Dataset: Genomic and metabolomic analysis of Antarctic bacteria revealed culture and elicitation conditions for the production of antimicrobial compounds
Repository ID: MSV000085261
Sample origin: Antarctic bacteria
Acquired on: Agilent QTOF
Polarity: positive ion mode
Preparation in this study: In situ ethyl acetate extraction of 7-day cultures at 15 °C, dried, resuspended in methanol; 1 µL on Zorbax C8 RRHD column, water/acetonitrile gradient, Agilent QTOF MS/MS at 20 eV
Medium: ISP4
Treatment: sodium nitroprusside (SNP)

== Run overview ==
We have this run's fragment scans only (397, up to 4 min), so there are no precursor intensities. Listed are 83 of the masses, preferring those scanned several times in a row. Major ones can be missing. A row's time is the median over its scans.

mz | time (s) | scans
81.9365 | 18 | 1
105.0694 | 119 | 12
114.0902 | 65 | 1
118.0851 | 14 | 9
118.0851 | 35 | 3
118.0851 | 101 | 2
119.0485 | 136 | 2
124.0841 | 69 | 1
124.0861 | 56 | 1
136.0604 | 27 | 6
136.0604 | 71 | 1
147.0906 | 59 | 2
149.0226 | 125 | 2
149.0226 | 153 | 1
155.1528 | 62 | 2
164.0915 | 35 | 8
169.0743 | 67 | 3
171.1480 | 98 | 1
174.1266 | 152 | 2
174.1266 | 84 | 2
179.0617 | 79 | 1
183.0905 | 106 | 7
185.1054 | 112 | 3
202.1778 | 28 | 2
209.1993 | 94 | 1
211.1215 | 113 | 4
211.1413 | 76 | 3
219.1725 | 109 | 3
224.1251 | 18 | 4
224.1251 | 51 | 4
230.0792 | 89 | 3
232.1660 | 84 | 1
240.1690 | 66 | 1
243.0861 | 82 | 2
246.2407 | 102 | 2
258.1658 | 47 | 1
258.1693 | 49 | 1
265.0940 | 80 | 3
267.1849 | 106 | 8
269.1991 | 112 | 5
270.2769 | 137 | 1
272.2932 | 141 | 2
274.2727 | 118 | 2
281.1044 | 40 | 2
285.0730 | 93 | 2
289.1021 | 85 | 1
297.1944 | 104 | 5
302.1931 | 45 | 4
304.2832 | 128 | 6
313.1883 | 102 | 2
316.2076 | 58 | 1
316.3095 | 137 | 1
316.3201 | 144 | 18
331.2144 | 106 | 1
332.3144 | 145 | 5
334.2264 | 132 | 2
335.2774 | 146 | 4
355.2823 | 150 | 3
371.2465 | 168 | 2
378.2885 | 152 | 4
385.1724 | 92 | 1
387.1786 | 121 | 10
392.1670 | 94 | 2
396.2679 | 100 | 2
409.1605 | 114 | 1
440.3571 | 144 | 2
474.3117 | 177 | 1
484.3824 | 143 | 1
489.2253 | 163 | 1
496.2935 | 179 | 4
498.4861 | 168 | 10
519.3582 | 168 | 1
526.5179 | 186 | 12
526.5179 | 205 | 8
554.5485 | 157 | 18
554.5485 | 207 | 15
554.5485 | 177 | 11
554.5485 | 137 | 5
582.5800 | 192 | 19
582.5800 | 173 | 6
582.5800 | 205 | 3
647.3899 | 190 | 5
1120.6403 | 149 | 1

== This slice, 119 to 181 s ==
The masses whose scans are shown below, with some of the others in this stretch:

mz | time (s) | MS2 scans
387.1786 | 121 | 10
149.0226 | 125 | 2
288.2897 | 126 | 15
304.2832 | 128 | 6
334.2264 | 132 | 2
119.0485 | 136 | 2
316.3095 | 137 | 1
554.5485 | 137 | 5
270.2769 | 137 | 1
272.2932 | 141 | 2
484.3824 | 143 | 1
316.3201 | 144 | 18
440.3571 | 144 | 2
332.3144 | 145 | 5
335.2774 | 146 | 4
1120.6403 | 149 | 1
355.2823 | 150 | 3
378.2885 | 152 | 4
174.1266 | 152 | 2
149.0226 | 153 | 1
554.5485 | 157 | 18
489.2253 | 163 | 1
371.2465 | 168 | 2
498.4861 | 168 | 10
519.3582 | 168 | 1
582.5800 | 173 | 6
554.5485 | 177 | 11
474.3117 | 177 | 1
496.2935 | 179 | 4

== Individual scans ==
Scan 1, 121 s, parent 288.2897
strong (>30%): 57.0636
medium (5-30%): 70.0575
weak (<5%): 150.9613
Best ion formula, uncertain: C17H38NO2+. Some main peaks are unassigned, so the spectrum may be mixed.

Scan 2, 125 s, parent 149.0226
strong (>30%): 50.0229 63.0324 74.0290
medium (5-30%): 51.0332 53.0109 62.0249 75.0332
Best ion formula, uncertain: C8H5O3+. Some main peaks are unassigned, so the spectrum may be mixed.

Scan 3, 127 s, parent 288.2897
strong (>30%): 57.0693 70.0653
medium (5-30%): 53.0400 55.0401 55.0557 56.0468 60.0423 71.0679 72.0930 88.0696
Best ion formula, uncertain: C17H38NO2+. Estimated probability 0.72.
Peak formulas, by exact mass: 70.0653: C4H8N+ | 57.0693: C4H9+ | 55.0557: C4H7+ | 53.0400: C4H5+
Possible structures for C17H34O2 [M+NH4]+ (probability): Isopropyl myristate, CCCCCCCCCCCCCC(=O)OC(C)C, p=14% | Ethyl pentadecanoate, CCCCCCCCCCCCCCC(=O)OCC, p=5% | Nonyl octanoate, CCCCCCCCCOC(=O)CCCCCCC, p=4% | not listed, p=77%

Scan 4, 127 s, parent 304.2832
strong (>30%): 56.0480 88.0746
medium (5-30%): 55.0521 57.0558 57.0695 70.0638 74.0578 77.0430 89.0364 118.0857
Ion C17H38NO3+, likely [M+H]+ of C17H37NO3; structure open. Estimated probability 0.74.
Peak formulas, by exact mass: 118.0857: C5H12NO2+ | 88.0746: C4H10NO+ | 70.0638: C4H8N+ | 57.0695: C4H9+ | 56.0480: C3H6N+
Possible structures for C17H37NO3 [M+H]+ (probability): N,N-bis(2-hydroxyethyl)tridecan-1-amine oxide, CCCCCCCCCCCCC[N+]([O-])(CCO)CCO, p=12% | CCCCCCCCCCCC[N+]([O-])(CCO)CCCO (in silico), p=3% | not listed, p=85%

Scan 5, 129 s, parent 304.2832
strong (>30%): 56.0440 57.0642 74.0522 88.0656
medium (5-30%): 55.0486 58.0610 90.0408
Best ion formula, uncertain: C17H38NO3+. This ion alone may not settle the call. Some main peaks are unassigned, so the spectrum may be mixed.

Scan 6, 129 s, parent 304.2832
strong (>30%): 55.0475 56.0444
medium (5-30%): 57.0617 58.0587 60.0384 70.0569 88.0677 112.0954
Best ion formula, uncertain: C17H38NO3+. This ion alone may not settle the call. Some main peaks are unassigned, so the spectrum may be mixed.

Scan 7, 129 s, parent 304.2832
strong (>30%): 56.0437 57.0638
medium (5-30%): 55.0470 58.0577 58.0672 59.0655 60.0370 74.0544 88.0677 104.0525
Best ion formula, uncertain: C17H38NO3+. This ion alone may not settle the call. Some main peaks are unassigned, so the spectrum may be mixed.

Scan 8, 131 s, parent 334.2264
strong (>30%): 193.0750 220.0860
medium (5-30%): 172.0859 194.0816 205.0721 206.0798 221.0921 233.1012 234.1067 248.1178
Best ion formula, uncertain: C22H28N3+. Estimated probability 0.57.
Peak formulas, by exact mass: 248.1178: C16H14N3+ (loss of C6H14) | 220.0860: C14H10N3+ | 193.0750: C13H9N2+ | 172.0859: C10H10N3+

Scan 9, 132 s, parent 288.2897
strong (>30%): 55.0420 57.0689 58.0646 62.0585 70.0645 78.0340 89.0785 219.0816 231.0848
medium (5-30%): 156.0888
Ion formula C17H38NO2+; adduct and structure open. Estimated probability 0.92. Likely class: Fatty Acyls. A better scan would help confirm this.
Peak formulas, by exact mass: 57.0689: C4H9+

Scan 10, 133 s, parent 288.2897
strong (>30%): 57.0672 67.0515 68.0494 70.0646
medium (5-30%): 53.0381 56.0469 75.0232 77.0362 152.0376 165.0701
Ion formula C17H38NO2+; adduct and structure open.

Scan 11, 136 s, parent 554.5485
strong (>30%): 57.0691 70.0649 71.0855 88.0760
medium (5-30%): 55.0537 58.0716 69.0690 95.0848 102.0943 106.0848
Best ion formula, uncertain: C35H72NO3+. Estimated probability 0.88.
Peak formulas, by exact mass: 95.0848: C7H11+ | 71.0855: C5H11+ | 69.0690: C5H9+ | 57.0691: C4H9+ | 55.0537: C4H7+

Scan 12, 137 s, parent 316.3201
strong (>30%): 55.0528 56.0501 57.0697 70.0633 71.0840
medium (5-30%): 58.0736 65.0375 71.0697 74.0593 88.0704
Ion formula C19H42NO2+; adduct and structure open. A better scan would help confirm this. Estimated probability 0.91.
Peak formulas, by exact mass: 74.0593: C3H8NO+ | 71.0840: C5H11+ | 70.0633: C4H8N+ | 65.0375: C5H5+ | 57.0697: C4H9+ | 56.0501: C3H6N+ | 55.0528: C4H7+
Possible structures for C19H38O2 [M+NH4]+ (probability): Methyl stearate, CCCCCCCCCCCCCCCCCC(=O)OC, p=23% | 8-methylnonyl 7-methyloctanoate, CC(C)CCCCCCCOC(=O)CCCCCC(C)C, p=3% | not listed, p=74%

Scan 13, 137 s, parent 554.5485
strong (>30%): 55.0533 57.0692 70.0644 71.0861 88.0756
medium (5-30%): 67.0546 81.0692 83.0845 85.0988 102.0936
Best ion formula, uncertain: C35H72NO3+. Estimated probability 0.88.
Peak formulas, by exact mass: 83.0845: C6H11+ | 81.0692: C6H9+ | 71.0861: C5H11+ | 67.0546: C5H7+ | 57.0692: C4H9+ | 55.0533: C4H7+

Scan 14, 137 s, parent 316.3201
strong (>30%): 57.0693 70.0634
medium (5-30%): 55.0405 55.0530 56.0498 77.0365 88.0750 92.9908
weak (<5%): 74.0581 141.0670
Tentatively 2-[2-hydroxyethyl(pentadecyl)amino]ethanol, CCCCCCCCCCCCCCCN(CCO)CCO or a related isomer (C19H41NO2, [M+H]+). Estimated probability 0.54.
Peak formulas, by exact mass: 88.0750: C4H10NO+ | 70.0634: C4H8N+ | 57.0693: C4H9+ | 56.0498: C3H6N+ | 55.0530: C4H7+

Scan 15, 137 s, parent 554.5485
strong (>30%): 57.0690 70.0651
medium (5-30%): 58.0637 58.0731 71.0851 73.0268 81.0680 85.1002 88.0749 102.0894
Best ion formula, uncertain: C35H72NO3+. Estimated probability 0.88.
Peak formulas, by exact mass: 85.1002: C6H13+ | 81.0680: C6H9+ | 73.0268: C3H5O2+ | 71.0851: C5H11+ | 57.0690: C4H9+

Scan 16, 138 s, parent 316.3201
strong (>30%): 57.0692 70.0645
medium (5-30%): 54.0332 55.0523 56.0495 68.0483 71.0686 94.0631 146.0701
Tentatively 2-[2-hydroxyethyl(pentadecyl)amino]ethanol, CCCCCCCCCCCCCCCN(CCO)CCO or a related isomer (C19H41NO2, [M+H]+). Estimated probability 0.55.
Peak formulas, by exact mass: 70.0645: C4H8N+ | 68.0483: C4H6N+ | 57.0692: C4H9+ | 56.0495: C3H6N+ | 54.0332: C3H4N+

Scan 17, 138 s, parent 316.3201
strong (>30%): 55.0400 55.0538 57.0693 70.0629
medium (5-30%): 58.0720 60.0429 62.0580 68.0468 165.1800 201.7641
Ion formula C19H42NO2+; adduct and structure open. Estimated probability 0.93. Likely class: Fatty Acyls. A better scan would help confirm this.
Peak formulas, by exact mass: 57.0693: C4H9+ | 55.0538: C4H7+

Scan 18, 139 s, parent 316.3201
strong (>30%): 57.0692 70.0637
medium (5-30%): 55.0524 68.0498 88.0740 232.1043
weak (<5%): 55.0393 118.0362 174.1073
Tentatively 2-[2-hydroxyethyl(pentadecyl)amino]ethanol, CCCCCCCCCCCCCCCN(CCO)CCO or a related isomer (C19H41NO2, [M+H]+). Estimated probability 0.56.
Peak formulas, by exact mass: 88.0740: C4H10NO+ | 70.0637: C4H8N+ | 68.0498: C4H6N+ | 57.0692: C4H9+ | 55.0524: C4H7+

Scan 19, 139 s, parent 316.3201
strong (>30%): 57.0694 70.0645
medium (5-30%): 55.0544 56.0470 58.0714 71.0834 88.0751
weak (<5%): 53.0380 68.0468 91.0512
Tentatively 2-[2-hydroxyethyl(pentadecyl)amino]ethanol, CCCCCCCCCCCCCCCN(CCO)CCO or a related isomer (C19H41NO2, [M+H]+). Estimated probability 0.56. Likely class: Organonitrogen compounds.
Peak formulas, by exact mass: 88.0751: C4H10NO+ | 70.0645: C4H8N+ | 57.0694: C4H9+ | 55.0544: C4H7+

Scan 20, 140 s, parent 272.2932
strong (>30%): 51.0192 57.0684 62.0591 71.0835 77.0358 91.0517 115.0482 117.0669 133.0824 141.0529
Best ion formula, uncertain: C17H38NO+. A better scan would help confirm this. Some main peaks are unassigned, so the spectrum may be mixed.

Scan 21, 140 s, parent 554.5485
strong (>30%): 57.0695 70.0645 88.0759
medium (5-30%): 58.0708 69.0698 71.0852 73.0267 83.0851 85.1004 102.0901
Best ion formula, uncertain: C35H72NO3+. Estimated probability 0.88.
Peak formulas, by exact mass: 85.1004: C6H13+ | 83.0851: C6H11+ | 73.0267: C3H5O2+ | 71.0852: C5H11+ | 69.0698: C5H9+ | 57.0695: C4H9+

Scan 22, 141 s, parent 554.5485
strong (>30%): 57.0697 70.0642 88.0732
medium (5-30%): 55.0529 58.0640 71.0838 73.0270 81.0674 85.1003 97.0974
Best ion formula, uncertain: C35H72NO3+. Estimated probability 0.88.
Peak formulas, by exact mass: 85.1003: C6H13+ | 73.0270: C3H5O2+ | 71.0838: C5H11+ | 57.0697: C4H9+ | 55.0529: C4H7+

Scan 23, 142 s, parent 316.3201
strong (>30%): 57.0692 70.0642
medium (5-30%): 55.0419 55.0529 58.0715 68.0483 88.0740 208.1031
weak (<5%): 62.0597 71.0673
Tentatively 2-[2-hydroxyethyl(pentadecyl)amino]ethanol, CCCCCCCCCCCCCCCN(CCO)CCO or a related isomer (C19H41NO2, [M+H]+). Estimated probability 0.56. Likely class: Organonitrogen compounds.
Peak formulas, by exact mass: 88.0740: C4H10NO+ | 70.0642: C4H8N+ | 68.0483: C4H6N+ | 57.0692: C4H9+ | 55.0529: C4H7+

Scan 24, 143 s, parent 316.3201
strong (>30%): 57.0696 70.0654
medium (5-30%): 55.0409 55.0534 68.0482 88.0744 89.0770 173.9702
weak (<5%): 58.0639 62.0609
Tentatively 2-[2-hydroxyethyl(pentadecyl)amino]ethanol, CCCCCCCCCCCCCCCN(CCO)CCO or a related isomer (C19H41NO2, [M+H]+). Estimated probability 0.56. Likely class: Organonitrogen compounds.
Peak formulas, by exact mass: 88.0744: C4H10NO+ | 70.0654: C4H8N+ | 68.0482: C4H6N+ | 58.0639: C3H8N+ | 57.0696: C4H9+ | 55.0534: C4H7+

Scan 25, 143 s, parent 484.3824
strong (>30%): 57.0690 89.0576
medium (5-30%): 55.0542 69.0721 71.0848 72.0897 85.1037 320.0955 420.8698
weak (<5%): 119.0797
Ion C24H54NO8+, likely [M+NH4]+ of C24H50O8; structure open. Estimated probability 0.89. Likely class: Organooxygen compounds. A better scan would help confirm this.
Peak formulas, by exact mass: 71.0848: C5H11+ | 57.0690: C4H9+ | 55.0542: C4H7+
Possible structures for C24H50O8 [M+NH4]+ (probability): CCCCCCCCCCOCCOCCOCCOCCOCCOCCOCCO, p=39% | not listed, p=61%

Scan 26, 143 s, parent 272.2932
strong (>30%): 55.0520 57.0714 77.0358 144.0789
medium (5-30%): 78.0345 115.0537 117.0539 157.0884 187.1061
Best ion formula, uncertain: C17H38NO+. A better scan would help confirm this. Some main peaks are unassigned, so the spectrum may be mixed.

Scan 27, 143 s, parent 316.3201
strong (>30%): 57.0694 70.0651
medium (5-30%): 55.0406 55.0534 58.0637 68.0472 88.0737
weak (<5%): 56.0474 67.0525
Tentatively 2-[2-hydroxyethyl(pentadecyl)amino]ethanol, CCCCCCCCCCCCCCCN(CCO)CCO or a related isomer (C19H41NO2, [M+H]+). Estimated probability 0.55.
Peak formulas, by exact mass: 70.0651: C4H8N+ | 58.0637: C3H8N+ | 57.0694: C4H9+ | 55.0534: C4H7+

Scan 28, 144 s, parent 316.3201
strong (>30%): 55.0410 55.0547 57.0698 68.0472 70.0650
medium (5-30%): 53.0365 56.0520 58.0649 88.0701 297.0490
Tentatively 2-[2-hydroxyethyl(pentadecyl)amino]ethanol, CCCCCCCCCCCCCCCN(CCO)CCO or a related isomer (C19H41NO2, [M+H]+). Estimated probability 0.54. Likely class: Organonitrogen compounds.
Peak formulas, by exact mass: 70.0650: C4H8N+ | 58.0649: C3H8N+ | 57.0698: C4H9+ | 55.0547: C4H7+

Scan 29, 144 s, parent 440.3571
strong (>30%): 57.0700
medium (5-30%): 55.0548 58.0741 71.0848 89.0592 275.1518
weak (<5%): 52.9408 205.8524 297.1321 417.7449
Ion C22H50NO7+, likely [M+NH4]+ of C22H46O7; structure open. Estimated probability 0.83. Likely class: Organooxygen compounds.
Peak formulas, by exact mass: 89.0592: C4H9O2+ | 71.0848: C5H11+ | 57.0700: C4H9+ | 55.0548: C4H7+
Possible structures for C22H46O7 [M+NH4]+ (probability): CCCCCCCCCCOCCOCCOCCOCCOCCOCCO, p=50% | not listed, p=50%

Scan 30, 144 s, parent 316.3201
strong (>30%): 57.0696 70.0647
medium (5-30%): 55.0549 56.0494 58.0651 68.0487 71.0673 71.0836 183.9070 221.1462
Tentatively 2-[2-hydroxyethyl(pentadecyl)amino]ethanol, CCCCCCCCCCCCCCCN(CCO)CCO or a related isomer (C19H41NO2, [M+H]+). Estimated probability 0.52. Likely class: Organonitrogen compounds.
Peak formulas, by exact mass: 70.0647: C4H8N+ | 68.0487: C4H6N+ | 58.0651: C3H8N+ | 57.0696: C4H9+ | 56.0494: C3H6N+ | 55.0549: C4H7+

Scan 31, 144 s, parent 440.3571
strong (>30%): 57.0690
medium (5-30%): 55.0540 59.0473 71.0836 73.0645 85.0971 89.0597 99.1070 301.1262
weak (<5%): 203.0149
Ion C22H50NO7+, likely [M+NH4]+ of C22H46O7; structure open. Estimated probability 0.83. Likely class: Organooxygen compounds.
Peak formulas, by exact mass: 89.0597: C4H9O2+ | 73.0645: C4H9O+ | 57.0690: C4H9+ | 55.0540: C4H7+
Possible structures for C22H46O7 [M+NH4]+ (probability): CCCCCCCCCCOCCOCCOCCOCCOCCOCCO, p=50% | not listed, p=50%

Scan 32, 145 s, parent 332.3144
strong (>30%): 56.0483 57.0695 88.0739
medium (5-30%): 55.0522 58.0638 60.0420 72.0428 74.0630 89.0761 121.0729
Ion formula C19H42NO3+; adduct and structure open. Estimated probability 0.96. Likely class: Organonitrogen compounds.
Peak formulas, by exact mass: 88.0739: C4H10NO+ | 72.0428: C3H6NO+ | 58.0638: C3H8N+ | 57.0695: C4H9+ | 56.0483: C3H6N+
Possible structures for C19H41NO3 [M+H]+ (probability): CCCCCCCCCCCCCCC[N+]([O-])(CCO)CCO (in silico), p=13% | 2-[3-dodecoxypropyl(2-hydroxyethyl)amino]ethanol, CCCCCCCCCCCCOCCCN(CCO)CCO, p=4% | CCCCCCCCCCCCCCOCN(CCO)CCO (in silico), p=3% | not listed, p=80%

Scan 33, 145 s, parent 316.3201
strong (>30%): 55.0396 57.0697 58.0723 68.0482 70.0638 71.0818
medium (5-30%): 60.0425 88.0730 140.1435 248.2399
Best ion formula, uncertain: C19H42NO2+. Estimated probability 0.78.
Peak formulas, by exact mass: 140.1435: C9H18N+ | 70.0638: C4H8N+ | 68.0482: C4H6N+ | 57.0697: C4H9+

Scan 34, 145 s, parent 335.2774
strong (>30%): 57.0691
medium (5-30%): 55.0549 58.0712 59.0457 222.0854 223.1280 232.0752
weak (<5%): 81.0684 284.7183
Best ion formula, uncertain: C18H39O5+. Estimated probability 0.69.
Peak formulas, by exact mass: 57.0691: C4H9+ | 55.0549: C4H7+

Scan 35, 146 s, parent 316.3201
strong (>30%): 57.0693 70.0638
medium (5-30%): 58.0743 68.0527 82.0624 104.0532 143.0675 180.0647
Ion formula C19H42NO2+; adduct and structure open. Estimated probability 0.92. Likely class: Fatty Acyls. A better scan would help confirm this.
Peak formulas, by exact mass: 57.0693: C4H9+

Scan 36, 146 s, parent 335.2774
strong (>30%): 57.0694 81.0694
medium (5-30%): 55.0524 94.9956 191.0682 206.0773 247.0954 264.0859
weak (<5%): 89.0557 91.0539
Best ion formula, uncertain: C18H39O5+. Estimated probability 0.65.
Peak formulas, by exact mass: 81.0694: C6H9+ | 57.0694: C4H9+ | 55.0524: C4H7+
Possible structures for C18H38O5 [M+H]+ (probability): 2-[2-[2-(2-decoxyethoxy)ethoxy]ethoxy]ethanol, CCCCCCCCCCOCCOCCOCCOCCO, p=14% | not listed, p=86%

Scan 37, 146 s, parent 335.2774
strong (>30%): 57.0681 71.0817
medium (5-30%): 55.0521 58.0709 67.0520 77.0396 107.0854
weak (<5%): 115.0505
Best ion formula, uncertain: C18H39O5+. Estimated probability 0.72.
Peak formulas, by exact mass: 107.0854: C8H11+ | 77.0396: C6H5+ | 57.0681: C4H9+
Possible structures for C18H38O5 [M+H]+ (probability): 2-[2-[2-(2-decoxyethoxy)ethoxy]ethoxy]ethanol, CCCCCCCCCCOCCOCCOCCOCCO, p=25% | 2-[2-[2-[2-(8-methylnonoxy)ethoxy]ethoxy]ethoxy]ethanol, CC(C)CCCCCCCOCCOCCOCCOCCO, p=4% | 2-[2-[2-[2-(3-methylnonoxy)ethoxy]ethoxy]ethoxy]ethanol, CCCCCCC(C)CCOCCOCCOCCOCCO, p=3% | not listed, p=68%

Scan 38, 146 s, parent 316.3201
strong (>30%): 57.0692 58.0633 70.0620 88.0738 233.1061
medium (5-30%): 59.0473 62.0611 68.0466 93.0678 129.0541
Ion C19H42NO2+, likely [M+H]+ of C19H41NO2; structure open. Some main peaks are unassigned, so the spectrum may be mixed.

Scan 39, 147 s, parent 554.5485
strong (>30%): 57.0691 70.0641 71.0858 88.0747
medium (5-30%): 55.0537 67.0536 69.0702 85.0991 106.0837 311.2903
Best ion formula, uncertain: C35H72NO3+. Estimated probability 0.88.
Peak formulas, by exact mass: 311.2903: C20H39O2+ | 71.0858: C5H11+ | 69.0702: C5H9+ | 67.0536: C5H7+ | 57.0691: C4H9+ | 55.0537: C4H7+

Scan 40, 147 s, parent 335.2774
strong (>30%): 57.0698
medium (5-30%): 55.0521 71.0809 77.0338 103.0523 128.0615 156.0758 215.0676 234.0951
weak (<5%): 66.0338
Ion C18H39O5+, likely [M+H]+ of C18H38O5; structure open. Estimated probability 0.92. Likely class: Organooxygen compounds. A better scan would help confirm this.
Peak formulas, by exact mass: 103.0523: C8H7+ | 57.0698: C4H9+
Possible structures for C18H38O5 [M+H]+ (probability): 2-[2-[2-(2-decoxyethoxy)ethoxy]ethoxy]ethanol, CCCCCCCCCCOCCOCCOCCOCCO, p=42% | 2-[2-[2-[2-(3-methylnonoxy)ethoxy]ethoxy]ethoxy]ethanol, CCCCCCC(C)CCOCCOCCOCCOCCO, p=5% | not listed, p=53%

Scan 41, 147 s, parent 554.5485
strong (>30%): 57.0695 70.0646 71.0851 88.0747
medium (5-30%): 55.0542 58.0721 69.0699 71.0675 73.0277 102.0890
Best ion formula, uncertain: C35H72NO3+. Estimated probability 0.88.
Peak formulas, by exact mass: 73.0277: C3H5O2+ | 71.0851: C5H11+ | 69.0699: C5H9+ | 57.0695: C4H9+ | 55.0542: C4H7+

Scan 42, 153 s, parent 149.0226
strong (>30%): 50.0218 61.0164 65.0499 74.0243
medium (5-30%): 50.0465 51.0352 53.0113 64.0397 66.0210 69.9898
Best ion formula, uncertain: C8H5O3+. Some main peaks are unassigned, so the spectrum may be mixed.

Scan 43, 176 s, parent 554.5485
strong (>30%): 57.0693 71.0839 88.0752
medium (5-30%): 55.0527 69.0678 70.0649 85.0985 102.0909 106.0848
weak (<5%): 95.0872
Best ion formula, uncertain: C35H72NO3+. Estimated probability 0.88.
Peak formulas, by exact mass: 71.0839: C5H11+ | 57.0693: C4H9+ | 55.0527: C4H7+

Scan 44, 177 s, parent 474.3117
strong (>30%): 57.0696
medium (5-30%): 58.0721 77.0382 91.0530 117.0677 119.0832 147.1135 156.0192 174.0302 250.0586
Best ion formula, uncertain: C28H45NO3P+. Estimated probability 0.79. Likely class: Benzene and substituted derivatives.
Peak formulas, by exact mass: 174.0302: C6H9NO3P+ | 91.0530: C7H7+ | 77.0382: C6H5+ | 57.0696: C4H9+
Possible structures for C28H44NO3P [M+H]+ (probability): CC(C)(C)c1ccc(OP(N)(=O)Oc2ccc(C(C)(C)C)cc2C(C)(C)C)c(C(C)(C)C)c1 (in silico), p=15% | not listed, p=85%

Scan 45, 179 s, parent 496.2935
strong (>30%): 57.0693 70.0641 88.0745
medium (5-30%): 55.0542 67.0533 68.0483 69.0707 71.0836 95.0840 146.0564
Best ion formula, uncertain: C28H44NNaO3P+. This ion alone may not settle the call. Estimated probability 0.78.
Peak formulas, by exact mass: 70.0641: C4H8N+ | 69.0707: C5H9+ | 67.0533: C5H7+ | 57.0693: C4H9+ | 55.0542: C4H7+

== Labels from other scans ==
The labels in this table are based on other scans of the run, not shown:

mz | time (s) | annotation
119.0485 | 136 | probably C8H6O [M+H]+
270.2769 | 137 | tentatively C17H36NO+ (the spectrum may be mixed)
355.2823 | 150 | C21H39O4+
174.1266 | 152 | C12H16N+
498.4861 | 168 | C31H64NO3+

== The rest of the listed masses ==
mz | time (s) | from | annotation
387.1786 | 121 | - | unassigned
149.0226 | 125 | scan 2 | tentatively C8H5O3+ (the spectrum may be mixed)
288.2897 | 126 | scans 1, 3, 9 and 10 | tentatively C17H38NO2+ (the spectrum may be mixed)
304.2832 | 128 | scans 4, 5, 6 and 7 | probably C17H37NO3 [M+H]+
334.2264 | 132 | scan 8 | tentatively C22H28N3+
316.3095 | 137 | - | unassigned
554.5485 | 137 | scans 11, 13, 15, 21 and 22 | tentatively C35H72NO3+
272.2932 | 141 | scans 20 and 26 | tentatively C17H38NO+ (the spectrum may be mixed)
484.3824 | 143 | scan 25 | probably C24H50O8 [M+NH4]+
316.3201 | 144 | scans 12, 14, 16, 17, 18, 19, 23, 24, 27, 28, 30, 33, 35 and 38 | tentatively 2-[2-hydroxyethyl(pentadecyl)amino]ethanol or an isomer, C19H41NO2 [M+H]+, usually a lab contaminant
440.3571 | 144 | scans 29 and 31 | probably C22H46O7 [M+NH4]+
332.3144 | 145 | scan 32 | C19H42NO3+
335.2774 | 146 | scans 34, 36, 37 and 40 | probably C18H38O5 [M+H]+
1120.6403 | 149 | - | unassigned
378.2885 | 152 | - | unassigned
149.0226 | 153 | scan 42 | tentatively C8H5O3+ (the spectrum may be mixed)
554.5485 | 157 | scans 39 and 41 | tentatively C35H72NO3+
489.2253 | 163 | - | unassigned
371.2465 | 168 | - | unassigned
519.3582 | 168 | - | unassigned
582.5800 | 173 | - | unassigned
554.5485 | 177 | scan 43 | tentatively C35H72NO3+
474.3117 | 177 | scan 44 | tentatively C28H45NO3P+
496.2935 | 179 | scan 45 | tentatively C28H44NNaO3P+